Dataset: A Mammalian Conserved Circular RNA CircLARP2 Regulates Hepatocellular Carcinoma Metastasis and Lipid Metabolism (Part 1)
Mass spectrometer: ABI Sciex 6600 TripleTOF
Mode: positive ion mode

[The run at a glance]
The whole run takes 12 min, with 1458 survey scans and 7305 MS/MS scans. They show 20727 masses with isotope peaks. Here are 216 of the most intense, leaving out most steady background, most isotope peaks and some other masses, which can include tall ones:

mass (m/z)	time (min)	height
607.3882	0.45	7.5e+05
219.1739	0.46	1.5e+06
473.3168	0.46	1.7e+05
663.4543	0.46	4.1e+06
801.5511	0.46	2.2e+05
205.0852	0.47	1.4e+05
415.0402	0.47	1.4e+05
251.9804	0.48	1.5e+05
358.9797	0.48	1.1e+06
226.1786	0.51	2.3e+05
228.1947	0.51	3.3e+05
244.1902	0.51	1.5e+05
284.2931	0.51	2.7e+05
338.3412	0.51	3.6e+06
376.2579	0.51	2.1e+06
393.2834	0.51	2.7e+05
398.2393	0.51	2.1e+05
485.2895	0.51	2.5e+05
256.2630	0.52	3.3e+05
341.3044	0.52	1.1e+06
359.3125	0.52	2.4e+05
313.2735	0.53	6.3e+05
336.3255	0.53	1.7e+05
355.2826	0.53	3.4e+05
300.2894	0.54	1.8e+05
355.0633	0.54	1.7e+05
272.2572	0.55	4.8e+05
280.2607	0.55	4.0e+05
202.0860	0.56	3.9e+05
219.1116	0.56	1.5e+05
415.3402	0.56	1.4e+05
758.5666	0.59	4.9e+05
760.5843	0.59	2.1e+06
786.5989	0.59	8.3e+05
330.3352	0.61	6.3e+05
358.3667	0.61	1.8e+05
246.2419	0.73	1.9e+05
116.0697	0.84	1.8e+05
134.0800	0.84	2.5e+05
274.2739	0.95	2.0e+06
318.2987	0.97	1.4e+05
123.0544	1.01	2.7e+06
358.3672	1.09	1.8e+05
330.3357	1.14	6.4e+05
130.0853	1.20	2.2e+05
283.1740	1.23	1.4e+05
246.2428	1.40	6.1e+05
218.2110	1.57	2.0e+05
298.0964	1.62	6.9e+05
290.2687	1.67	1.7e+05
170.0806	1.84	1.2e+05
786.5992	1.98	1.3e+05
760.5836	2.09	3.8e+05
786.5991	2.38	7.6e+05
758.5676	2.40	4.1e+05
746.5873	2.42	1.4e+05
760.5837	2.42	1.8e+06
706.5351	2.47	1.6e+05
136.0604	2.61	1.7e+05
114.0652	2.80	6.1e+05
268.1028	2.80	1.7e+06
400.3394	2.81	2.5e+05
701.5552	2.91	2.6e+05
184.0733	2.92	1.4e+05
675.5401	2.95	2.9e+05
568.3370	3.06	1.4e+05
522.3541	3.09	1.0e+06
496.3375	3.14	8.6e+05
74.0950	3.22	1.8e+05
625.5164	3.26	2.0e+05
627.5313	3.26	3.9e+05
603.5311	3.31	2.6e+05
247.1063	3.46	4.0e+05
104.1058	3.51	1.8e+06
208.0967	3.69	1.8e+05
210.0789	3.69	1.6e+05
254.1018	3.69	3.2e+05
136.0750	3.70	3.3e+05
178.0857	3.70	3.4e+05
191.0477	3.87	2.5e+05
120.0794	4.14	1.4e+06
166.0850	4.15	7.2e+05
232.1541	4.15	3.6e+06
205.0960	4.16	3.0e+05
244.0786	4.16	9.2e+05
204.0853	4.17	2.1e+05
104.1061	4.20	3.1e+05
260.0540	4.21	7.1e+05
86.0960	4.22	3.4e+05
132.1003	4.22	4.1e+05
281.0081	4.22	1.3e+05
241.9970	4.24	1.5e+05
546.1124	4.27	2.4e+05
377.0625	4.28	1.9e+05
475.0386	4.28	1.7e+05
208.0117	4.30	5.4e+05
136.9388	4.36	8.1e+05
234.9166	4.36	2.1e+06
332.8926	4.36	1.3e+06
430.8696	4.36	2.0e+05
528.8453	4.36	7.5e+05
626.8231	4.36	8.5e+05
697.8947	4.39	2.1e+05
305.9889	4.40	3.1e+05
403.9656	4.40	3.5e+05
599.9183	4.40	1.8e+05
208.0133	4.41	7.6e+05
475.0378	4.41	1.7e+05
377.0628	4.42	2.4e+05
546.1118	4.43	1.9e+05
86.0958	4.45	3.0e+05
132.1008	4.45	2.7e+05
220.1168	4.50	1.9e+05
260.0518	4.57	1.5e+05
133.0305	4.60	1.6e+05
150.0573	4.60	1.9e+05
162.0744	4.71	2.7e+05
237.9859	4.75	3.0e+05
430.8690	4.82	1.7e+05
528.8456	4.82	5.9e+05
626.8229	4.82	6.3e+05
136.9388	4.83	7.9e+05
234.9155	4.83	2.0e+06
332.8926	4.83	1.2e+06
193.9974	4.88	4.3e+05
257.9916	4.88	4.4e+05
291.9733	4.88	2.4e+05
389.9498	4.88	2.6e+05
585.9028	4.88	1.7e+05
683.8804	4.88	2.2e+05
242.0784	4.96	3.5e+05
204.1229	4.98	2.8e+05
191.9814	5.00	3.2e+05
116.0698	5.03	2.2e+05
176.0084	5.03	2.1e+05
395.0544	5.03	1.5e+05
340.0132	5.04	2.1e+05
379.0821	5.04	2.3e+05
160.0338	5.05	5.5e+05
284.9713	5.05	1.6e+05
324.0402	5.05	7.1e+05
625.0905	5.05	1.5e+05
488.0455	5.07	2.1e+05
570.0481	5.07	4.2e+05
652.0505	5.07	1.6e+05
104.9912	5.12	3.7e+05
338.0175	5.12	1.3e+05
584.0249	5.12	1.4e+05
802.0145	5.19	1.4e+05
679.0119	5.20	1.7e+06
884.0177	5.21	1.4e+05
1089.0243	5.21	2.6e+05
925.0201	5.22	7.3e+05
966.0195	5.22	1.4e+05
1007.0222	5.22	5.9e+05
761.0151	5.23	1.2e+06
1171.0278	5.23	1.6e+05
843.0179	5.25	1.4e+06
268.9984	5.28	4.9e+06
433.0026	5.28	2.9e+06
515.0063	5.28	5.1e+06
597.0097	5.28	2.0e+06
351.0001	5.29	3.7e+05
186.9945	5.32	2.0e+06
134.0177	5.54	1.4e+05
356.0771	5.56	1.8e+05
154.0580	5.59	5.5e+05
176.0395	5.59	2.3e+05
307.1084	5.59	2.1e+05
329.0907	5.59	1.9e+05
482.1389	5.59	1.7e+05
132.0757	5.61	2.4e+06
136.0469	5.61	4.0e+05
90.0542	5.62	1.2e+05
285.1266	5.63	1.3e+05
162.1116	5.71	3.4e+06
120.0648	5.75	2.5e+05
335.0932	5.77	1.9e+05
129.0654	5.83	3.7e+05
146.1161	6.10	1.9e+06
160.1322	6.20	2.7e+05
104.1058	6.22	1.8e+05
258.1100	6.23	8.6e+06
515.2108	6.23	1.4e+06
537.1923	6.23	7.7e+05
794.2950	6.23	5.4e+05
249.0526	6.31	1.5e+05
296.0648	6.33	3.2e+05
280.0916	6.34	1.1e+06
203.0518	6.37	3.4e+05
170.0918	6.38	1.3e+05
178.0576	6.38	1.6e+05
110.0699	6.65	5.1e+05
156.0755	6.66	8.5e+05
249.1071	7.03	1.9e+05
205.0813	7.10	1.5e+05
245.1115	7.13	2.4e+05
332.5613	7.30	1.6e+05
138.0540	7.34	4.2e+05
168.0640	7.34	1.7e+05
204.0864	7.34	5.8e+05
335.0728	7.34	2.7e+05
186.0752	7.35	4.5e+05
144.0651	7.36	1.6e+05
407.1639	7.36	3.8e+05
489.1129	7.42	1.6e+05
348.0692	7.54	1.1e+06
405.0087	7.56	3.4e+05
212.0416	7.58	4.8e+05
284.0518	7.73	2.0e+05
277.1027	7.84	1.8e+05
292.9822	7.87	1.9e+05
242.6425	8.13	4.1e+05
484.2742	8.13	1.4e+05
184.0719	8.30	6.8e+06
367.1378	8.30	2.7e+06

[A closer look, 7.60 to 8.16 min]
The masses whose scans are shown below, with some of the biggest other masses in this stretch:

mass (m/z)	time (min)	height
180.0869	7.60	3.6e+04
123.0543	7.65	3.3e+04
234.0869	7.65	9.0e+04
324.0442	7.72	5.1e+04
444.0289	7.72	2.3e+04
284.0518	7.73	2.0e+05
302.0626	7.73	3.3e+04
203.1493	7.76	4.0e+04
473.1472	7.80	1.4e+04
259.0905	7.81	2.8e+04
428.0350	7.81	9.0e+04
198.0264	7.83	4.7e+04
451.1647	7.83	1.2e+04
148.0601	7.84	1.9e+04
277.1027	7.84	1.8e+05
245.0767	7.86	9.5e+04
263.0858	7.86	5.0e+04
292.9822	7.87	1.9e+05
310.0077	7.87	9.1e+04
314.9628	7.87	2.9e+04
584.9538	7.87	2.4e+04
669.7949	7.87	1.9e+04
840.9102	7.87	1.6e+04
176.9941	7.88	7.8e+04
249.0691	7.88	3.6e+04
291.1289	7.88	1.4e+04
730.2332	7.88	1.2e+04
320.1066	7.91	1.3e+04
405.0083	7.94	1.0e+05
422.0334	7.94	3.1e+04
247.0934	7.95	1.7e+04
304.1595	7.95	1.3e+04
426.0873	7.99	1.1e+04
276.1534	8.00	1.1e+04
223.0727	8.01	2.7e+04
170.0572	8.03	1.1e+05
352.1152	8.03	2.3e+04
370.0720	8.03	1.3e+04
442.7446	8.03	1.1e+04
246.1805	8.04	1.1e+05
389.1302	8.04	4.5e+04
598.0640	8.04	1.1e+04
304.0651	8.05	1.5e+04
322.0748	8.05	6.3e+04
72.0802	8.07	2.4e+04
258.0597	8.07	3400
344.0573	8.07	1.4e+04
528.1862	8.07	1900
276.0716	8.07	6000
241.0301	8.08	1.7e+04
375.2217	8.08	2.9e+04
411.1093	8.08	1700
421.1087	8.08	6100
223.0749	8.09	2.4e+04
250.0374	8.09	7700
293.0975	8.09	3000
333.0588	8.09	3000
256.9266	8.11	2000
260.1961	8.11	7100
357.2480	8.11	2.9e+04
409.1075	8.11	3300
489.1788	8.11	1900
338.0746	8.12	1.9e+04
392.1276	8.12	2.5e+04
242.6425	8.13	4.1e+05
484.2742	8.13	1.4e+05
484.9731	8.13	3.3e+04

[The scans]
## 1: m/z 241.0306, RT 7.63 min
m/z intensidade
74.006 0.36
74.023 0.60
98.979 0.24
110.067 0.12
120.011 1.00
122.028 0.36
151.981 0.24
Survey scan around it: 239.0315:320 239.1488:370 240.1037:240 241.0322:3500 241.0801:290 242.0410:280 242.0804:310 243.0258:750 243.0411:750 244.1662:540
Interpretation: Cystine, C6H12N2O4S2, [M+H]+, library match (level 2). SMILES NC(CSSCC(N)C(=O)O)C(=O)O Regioisomers cannot be ruled out by MS2. (Organic acids and derivatives / Carboxylic acids and derivatives)

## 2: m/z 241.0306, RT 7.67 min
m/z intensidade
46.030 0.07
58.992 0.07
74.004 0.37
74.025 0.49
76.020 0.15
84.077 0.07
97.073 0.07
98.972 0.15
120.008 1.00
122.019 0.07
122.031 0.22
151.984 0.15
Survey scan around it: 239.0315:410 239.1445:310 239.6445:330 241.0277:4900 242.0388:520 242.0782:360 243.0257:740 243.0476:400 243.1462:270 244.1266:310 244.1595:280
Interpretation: Putatively Cystine (C6H12N2O4S2, [M+H]+): NC(CSSCC(N)C(=O)O)C(=O)O Regioisomers cannot be ruled out by MS2.

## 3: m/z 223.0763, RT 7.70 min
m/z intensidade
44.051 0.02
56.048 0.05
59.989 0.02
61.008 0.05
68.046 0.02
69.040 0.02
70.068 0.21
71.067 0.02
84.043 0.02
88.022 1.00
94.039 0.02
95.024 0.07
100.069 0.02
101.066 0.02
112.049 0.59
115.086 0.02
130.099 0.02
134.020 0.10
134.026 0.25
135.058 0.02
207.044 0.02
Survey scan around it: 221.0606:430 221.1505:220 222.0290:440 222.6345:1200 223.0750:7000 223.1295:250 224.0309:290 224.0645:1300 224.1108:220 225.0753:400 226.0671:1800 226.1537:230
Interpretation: [M+H]+ of C7H14N2O4S, probably Cystathionine, NC(CCSCC(N)C(=O)O)C(=O)O. This scan alone may not settle the call. Confidence 0.78.
Chance of each structure for C7H14N2O4S [M+H]+: 0.78 Cystathionine, NC(CCSCC(N)C(=O)O)C(=O)O; 0.22 not listed

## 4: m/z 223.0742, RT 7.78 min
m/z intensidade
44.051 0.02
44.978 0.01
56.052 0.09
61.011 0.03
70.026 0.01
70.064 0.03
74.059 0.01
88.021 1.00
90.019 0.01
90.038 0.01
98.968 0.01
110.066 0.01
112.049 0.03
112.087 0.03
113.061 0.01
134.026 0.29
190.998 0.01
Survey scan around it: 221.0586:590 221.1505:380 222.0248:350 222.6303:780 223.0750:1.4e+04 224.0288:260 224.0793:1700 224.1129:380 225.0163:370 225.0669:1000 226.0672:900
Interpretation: [M+H]+, C7H14N2O4S, NC(CCSCC(N)C(=O)O)C(=O)O, Cystathionine [level 2] Regioisomers cannot be ruled out by MS2. Belongs to Organic acids and derivatives / Carboxylic acids and derivatives.

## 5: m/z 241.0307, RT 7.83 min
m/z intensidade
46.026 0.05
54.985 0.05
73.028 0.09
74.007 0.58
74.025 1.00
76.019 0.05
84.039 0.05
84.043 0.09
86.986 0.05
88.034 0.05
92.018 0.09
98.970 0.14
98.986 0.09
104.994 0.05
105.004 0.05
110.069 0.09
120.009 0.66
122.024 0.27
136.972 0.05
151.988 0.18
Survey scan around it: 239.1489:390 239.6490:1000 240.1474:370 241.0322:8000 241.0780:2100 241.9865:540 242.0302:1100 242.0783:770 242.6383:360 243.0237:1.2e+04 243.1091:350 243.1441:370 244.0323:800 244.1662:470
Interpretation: Best ion formula, uncertain: C6H13N2O4S2+. The call may need more than this one scan.

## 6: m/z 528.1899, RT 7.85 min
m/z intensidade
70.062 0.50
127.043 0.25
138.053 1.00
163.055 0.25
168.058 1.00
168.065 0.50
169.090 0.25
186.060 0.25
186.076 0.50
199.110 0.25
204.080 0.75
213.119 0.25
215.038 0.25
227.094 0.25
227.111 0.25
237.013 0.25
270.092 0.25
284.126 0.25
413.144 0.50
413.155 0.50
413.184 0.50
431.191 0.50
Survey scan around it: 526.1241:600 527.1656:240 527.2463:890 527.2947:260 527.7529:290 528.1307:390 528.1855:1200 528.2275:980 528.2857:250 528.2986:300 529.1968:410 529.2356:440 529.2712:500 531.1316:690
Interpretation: Ion formula C20H34NO15+; adduct and structure open. This scan alone may not settle the call. Confidence 0.95. The spectrum may be mixed.

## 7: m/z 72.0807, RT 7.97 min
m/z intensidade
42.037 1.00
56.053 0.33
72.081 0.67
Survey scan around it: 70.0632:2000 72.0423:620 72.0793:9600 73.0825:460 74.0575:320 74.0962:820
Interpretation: Ion formula C4H10N+; adduct and structure open. This scan alone may not settle the call. Some main peaks are unassigned, so the spectrum may be mixed.

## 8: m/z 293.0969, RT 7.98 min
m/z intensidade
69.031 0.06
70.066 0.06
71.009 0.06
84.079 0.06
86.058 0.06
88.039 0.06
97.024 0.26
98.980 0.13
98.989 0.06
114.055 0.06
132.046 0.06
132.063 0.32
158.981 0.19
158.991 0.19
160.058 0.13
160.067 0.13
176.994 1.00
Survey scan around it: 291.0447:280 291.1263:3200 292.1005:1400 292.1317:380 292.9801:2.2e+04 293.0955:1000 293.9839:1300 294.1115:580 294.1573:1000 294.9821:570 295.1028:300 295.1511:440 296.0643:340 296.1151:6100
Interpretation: Best ion formula, uncertain: C10H17N2O8+. This scan alone may not settle the call. The spectrum may be mixed.

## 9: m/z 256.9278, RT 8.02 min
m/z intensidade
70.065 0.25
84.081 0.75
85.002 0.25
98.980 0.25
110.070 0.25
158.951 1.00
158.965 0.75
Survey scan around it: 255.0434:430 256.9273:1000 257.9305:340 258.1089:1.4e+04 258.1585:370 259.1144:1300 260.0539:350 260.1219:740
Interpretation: Likely inorganic or metal-containing ion. This scan alone may not settle the call. Confidence 0.78. The spectrum may be mixed.

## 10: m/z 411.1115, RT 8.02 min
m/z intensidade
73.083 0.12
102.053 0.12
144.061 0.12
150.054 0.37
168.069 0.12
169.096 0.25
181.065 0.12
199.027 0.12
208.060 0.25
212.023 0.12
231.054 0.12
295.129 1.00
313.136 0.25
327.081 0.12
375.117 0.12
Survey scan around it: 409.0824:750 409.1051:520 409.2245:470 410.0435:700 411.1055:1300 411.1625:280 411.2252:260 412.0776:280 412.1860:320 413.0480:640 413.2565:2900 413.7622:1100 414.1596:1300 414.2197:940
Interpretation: Precursor loses H3PO4 to 313.136. Best ion formula, uncertain: C12H25N2NaO10P+. This ion alone may not settle the call. Confidence 0.66.

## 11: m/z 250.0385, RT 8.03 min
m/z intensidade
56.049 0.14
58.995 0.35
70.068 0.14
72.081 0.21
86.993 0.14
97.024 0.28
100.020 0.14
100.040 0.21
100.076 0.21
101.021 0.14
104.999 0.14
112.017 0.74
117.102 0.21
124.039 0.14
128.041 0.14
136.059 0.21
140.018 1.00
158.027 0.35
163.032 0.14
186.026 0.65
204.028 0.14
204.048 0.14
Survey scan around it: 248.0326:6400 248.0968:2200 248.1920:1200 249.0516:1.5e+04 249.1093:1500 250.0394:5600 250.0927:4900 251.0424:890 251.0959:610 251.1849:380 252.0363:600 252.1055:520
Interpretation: Likely formula C8H11NO6S ([M+H]+, ion C8H12NO6S+). Confidence 0.75. Class: Carboxylic acids and derivatives. This scan alone may not settle the call.

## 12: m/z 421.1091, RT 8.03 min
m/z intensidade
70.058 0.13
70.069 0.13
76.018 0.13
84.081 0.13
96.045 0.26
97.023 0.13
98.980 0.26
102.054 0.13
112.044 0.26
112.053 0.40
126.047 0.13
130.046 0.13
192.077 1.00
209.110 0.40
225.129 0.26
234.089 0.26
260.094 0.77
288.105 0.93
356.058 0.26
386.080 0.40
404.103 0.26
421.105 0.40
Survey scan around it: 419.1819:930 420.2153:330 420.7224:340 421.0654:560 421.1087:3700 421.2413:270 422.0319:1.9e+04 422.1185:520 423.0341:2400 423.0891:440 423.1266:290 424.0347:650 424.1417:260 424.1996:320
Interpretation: Small ions: 102.054 C4H8NO2+, 96.045 C5H6NO+, 84.081 C5H10N+. No formula scored well. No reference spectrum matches.

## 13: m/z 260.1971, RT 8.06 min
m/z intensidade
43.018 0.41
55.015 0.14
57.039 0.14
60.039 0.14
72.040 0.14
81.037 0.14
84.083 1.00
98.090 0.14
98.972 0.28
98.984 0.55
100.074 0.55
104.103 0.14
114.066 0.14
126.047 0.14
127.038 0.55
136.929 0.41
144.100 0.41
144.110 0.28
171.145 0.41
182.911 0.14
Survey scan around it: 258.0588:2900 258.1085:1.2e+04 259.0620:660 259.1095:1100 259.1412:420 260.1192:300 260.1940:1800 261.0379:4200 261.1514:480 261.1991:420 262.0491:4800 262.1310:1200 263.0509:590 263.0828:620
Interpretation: Ion formula C12H26N3O3+; adduct and structure open. This scan alone may not settle the call. Some main peaks are unassigned, so the spectrum may be mixed.

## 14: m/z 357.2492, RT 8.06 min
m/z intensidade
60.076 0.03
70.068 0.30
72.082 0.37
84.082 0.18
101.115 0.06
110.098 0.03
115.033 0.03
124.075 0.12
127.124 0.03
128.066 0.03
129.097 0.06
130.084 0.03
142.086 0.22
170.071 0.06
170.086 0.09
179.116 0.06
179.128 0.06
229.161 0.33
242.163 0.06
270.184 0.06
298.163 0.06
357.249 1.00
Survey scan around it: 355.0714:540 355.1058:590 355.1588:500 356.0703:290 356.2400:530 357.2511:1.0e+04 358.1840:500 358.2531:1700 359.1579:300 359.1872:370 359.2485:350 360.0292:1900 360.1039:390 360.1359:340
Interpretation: Likely formula C17H32N4O4 ([M+H]+, ion C17H33N4O4+). The call may need more than this one scan. Confidence 0.70.

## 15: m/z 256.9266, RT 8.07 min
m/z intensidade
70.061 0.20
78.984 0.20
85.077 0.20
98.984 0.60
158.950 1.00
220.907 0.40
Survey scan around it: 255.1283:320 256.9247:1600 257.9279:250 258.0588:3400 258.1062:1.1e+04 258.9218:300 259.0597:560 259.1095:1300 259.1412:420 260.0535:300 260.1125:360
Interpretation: Likely inorganic or metal-containing ion. Confidence 0.80.

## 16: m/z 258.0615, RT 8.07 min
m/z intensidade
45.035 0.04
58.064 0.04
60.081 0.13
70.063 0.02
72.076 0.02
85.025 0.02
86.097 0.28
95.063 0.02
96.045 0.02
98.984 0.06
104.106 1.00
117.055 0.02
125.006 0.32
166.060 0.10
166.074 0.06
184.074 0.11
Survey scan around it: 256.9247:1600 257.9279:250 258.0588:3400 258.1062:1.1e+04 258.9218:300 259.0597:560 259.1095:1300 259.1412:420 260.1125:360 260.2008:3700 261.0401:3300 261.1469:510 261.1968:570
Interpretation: Small ions: 104.106 C5H14NO+, 60.081 C3H10N+. Often a marker: 104.106 (choline); isomers are possible. Formula candidates: C11H16NO2S2+ 0.27. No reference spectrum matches. The spectrum may be mixed.

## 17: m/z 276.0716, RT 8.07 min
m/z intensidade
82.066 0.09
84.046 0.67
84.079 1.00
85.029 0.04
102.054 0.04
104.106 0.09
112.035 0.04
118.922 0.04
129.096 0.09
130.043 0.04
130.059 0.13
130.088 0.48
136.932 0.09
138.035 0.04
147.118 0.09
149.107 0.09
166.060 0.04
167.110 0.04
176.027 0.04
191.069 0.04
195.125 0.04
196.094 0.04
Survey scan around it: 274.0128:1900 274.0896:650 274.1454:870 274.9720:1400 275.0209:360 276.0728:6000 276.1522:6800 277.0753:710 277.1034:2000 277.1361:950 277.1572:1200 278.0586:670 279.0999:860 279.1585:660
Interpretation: Best ion formula, uncertain: C10H14NO8+. The call may need more than this one scan. The spectrum may be mixed.

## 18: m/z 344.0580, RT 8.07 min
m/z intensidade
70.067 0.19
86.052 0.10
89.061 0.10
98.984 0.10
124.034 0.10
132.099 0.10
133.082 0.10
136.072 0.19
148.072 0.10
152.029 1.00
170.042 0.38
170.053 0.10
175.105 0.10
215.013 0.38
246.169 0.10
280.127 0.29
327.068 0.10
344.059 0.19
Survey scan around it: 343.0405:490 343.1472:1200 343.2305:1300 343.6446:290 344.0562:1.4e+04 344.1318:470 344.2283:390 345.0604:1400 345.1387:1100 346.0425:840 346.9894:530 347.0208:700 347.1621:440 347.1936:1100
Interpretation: Ion formula C11H15NNaO10+; adduct and structure open. This ion alone may not settle the call.

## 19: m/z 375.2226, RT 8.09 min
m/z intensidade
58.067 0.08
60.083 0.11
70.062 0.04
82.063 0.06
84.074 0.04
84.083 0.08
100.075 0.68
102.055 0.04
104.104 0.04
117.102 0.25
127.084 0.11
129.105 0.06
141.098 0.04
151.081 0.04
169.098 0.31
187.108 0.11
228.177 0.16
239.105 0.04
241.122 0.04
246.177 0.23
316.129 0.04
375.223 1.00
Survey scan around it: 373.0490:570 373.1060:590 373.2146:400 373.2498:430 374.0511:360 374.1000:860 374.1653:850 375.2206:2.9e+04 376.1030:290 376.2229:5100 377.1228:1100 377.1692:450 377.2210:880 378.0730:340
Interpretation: Best ion formula, uncertain: C16H31N4O6+. The call may need more than this one scan. Confidence 0.77.

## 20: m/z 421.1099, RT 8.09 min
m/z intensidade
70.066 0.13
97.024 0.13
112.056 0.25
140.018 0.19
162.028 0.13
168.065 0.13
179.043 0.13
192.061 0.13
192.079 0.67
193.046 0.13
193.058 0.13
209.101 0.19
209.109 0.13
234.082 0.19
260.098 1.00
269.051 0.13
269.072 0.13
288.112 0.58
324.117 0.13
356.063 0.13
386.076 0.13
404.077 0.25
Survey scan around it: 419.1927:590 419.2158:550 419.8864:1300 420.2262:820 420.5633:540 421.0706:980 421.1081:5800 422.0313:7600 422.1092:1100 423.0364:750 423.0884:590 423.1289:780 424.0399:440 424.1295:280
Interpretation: Best ion formula, uncertain: C10H28N2NaO10P2+. This ion alone may not settle the call. Confidence 0.64.

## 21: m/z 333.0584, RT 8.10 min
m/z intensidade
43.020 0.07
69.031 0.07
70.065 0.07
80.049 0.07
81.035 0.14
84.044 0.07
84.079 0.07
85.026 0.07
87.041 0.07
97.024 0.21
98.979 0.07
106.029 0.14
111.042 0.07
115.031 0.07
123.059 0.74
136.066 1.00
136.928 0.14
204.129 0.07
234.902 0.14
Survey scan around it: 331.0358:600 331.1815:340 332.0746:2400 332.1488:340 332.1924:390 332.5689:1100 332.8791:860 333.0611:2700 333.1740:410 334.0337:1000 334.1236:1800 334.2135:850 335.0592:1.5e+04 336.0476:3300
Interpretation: Small ions: 84.079 C5H10N+, 84.044 C4H6NO+, 80.049 C5H6N+, 70.065 C4H8N+. No formula scored well. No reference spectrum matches. The spectrum may be mixed.

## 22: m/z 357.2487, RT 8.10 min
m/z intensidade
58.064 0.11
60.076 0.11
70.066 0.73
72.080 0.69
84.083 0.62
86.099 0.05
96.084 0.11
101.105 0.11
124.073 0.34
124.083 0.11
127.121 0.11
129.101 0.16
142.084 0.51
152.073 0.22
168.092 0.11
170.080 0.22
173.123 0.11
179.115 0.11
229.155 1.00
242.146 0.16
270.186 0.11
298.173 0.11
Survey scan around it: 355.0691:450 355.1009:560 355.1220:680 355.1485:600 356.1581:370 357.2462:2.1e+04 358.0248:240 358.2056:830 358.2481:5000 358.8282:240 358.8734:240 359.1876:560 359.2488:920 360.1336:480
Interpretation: Small ions: 72.080 C4H10N+, 70.066 C4H8N+, 58.064 C3H8N+. Often a marker: 70.066 (proline immonium); isomers are possible. Formula candidates: C17H33N4O4+ 0.58. If right, neutral C17H32N4O4, [M+H]+. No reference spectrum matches.

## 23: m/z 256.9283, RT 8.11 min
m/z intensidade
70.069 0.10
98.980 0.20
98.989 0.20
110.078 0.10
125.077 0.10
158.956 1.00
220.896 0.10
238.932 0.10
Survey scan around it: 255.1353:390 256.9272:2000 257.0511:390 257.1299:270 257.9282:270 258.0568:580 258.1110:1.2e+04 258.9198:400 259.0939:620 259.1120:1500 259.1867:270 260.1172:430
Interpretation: Likely inorganic or metal-containing ion. This scan alone may not settle the call. Confidence 0.78.

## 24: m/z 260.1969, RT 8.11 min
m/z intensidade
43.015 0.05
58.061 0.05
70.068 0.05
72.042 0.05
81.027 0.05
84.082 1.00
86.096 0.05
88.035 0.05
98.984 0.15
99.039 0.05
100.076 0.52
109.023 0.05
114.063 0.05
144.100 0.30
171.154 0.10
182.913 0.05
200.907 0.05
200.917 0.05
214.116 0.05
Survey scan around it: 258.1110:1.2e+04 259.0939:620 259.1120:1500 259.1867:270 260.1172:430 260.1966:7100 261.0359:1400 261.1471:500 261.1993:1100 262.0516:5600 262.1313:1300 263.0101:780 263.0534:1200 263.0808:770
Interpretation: Likely formula C12H25N3O3 ([M+H]+, ion C12H26N3O3+). Confidence 0.92. Class: Carboxylic acids and derivatives. This scan alone may not settle the call.
Chance of each structure for C12H25N3O3 [M+H]+: 0.19 CC(=O)NCCCNCCCCNCCC(=O)O (in silico); 0.81 not listed

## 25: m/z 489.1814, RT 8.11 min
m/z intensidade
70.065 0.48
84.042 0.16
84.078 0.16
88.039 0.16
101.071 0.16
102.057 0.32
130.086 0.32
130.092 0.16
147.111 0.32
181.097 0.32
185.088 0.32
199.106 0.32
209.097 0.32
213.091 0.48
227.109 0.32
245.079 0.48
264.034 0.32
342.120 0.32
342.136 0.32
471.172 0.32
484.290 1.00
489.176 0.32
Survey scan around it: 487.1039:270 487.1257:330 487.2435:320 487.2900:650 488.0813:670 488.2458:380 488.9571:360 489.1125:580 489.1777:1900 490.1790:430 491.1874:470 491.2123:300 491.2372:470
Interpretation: Precursor loses H2O to 471.172. Small ions: 147.111 C6H15N2O2+, 101.071 C4H9N2O+, 88.039 C3H6NO2+, 70.065 C4H8N+. Often a marker: 70.065 (proline immonium); isomers are possible. No formula scored well. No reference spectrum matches. The spectrum may be mixed.

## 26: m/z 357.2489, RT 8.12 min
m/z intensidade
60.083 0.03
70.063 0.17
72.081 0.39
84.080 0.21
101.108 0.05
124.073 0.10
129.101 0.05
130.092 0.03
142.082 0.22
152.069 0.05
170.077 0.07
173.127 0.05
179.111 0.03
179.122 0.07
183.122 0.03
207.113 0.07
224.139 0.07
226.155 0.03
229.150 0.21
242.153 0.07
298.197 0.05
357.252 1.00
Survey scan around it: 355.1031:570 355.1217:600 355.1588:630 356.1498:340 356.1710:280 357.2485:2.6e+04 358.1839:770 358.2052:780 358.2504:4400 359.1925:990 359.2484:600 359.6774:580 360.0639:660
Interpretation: Best ion formula, uncertain: C17H33N4O4+. The call may need more than this one scan. Confidence 0.82.

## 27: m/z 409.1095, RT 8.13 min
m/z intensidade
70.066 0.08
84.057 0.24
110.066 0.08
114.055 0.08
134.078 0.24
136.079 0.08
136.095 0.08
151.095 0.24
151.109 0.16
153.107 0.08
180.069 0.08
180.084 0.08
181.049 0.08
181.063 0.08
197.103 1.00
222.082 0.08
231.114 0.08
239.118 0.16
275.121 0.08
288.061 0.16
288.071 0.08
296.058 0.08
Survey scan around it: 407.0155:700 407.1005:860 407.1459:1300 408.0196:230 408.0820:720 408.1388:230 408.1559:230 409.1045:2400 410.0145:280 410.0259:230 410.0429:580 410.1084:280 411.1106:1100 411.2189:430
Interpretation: Small ions: 114.055 C5H8NO2+, 70.066 C4H8N+. No formula scored well. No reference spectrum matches.

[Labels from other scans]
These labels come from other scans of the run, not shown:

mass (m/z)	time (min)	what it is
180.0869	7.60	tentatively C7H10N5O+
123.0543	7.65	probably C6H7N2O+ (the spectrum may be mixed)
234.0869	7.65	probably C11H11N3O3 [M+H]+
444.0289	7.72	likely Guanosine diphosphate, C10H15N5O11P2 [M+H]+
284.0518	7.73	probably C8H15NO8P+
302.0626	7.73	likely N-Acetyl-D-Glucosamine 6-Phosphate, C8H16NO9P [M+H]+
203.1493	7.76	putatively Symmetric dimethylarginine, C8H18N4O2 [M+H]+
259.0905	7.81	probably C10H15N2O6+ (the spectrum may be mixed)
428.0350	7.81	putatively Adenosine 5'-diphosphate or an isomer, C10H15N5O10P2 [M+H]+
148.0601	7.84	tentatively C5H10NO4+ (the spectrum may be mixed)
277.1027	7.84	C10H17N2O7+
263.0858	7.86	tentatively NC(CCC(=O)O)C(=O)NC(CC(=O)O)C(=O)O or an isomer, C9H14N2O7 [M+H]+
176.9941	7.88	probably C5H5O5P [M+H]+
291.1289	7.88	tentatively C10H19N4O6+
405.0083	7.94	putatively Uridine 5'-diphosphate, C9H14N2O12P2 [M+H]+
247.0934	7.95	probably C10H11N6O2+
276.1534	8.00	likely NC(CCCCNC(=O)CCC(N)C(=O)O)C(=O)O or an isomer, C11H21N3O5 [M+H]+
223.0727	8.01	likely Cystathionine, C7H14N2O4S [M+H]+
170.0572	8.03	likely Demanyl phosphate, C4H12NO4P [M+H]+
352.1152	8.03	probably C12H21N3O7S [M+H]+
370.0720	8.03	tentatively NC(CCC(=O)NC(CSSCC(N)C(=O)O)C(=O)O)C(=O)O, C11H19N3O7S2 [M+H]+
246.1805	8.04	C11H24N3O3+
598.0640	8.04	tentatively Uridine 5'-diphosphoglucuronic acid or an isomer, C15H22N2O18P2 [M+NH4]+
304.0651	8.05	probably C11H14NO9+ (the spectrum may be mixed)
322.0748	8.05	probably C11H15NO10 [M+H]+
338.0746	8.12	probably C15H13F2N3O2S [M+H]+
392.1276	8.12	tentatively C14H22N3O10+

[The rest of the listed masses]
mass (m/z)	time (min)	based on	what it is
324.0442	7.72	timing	probably [M+Na]+ of the molecule that gives 302.0626 (likely N-Acetyl-D-Glucosamine 6-Phosphate)
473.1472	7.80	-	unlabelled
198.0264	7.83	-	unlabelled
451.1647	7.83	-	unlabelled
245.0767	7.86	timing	probably [M+H-H2O]+ of the molecule that gives 263.0858 (tentatively NC(CCC(=O)O)C(=O)NC(CC(=O)O)C(=O)O or an isomer)
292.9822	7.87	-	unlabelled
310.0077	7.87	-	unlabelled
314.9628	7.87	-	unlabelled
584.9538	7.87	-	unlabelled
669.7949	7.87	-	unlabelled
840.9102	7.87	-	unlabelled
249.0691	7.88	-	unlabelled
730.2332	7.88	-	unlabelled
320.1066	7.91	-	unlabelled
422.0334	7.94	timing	probably [M+NH4]+ of the molecule that gives 405.0083 (putatively Uridine 5'-diphosphate)
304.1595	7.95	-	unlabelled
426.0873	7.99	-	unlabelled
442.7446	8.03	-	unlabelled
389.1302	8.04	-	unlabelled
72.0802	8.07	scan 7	probably C4H10N+ (the spectrum may be mixed)
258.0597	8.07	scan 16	unlabelled
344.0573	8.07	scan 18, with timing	probably [M+Na]+ of the molecule that gives 322.0748 (C11H15NO10)
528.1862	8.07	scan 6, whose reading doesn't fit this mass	unlabelled
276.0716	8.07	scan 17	tentatively C10H14NO8+ (the spectrum may be mixed)
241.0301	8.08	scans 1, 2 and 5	putatively Cystine, C6H12N2O4S2 [M+H]+
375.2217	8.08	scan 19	tentatively C16H31N4O6+
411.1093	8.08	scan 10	tentatively C12H25N2NaO10P+
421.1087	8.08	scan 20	tentatively C10H28N2NaO10P2+
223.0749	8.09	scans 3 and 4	likely Cystathionine, C7H14N2O4S [M+H]+
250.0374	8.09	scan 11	probably C8H11NO6S [M+H]+
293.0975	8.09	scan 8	tentatively C10H17N2O8+ (the spectrum may be mixed)
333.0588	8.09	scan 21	unlabelled
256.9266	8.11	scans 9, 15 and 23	probably an inorganic or metal-containing ion
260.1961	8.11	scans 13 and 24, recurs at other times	probably C12H25N3O3 [M+H]+ (perhaps background, or a peak's tail)
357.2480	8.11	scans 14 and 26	probably C17H32N4O4 [M+H]+
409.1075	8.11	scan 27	unlabelled
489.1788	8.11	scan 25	unlabelled
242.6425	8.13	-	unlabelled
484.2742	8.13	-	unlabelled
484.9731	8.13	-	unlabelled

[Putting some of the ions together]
- At 7.73 min, 2 masses probably come from one molecule, likely N-Acetyl-D-Glucosamine 6-Phosphate (C8H16NO9P): 302.0626 [M+H]+ and 324.0442 [M+Na]+.
- At 7.86 min, 2 masses probably come from one molecule, tentatively NC(CCC(=O)O)C(=O)NC(CC(=O)O)C(=O)O or an isomer (C9H14N2O7): 263.0858 [M+H]+ and 245.0767 [M+H-H2O]+.
- At 7.94 min, 2 masses probably come from one molecule, putatively Uridine 5'-diphosphate (C9H14N2O12P2): 405.0083 [M+H]+ and 422.0334 [M+NH4]+.
- At 8.05 min, 2 masses probably come from one molecule, C11H15NO10: 322.0748 [M+H]+ and 344.0573 [M+Na]+.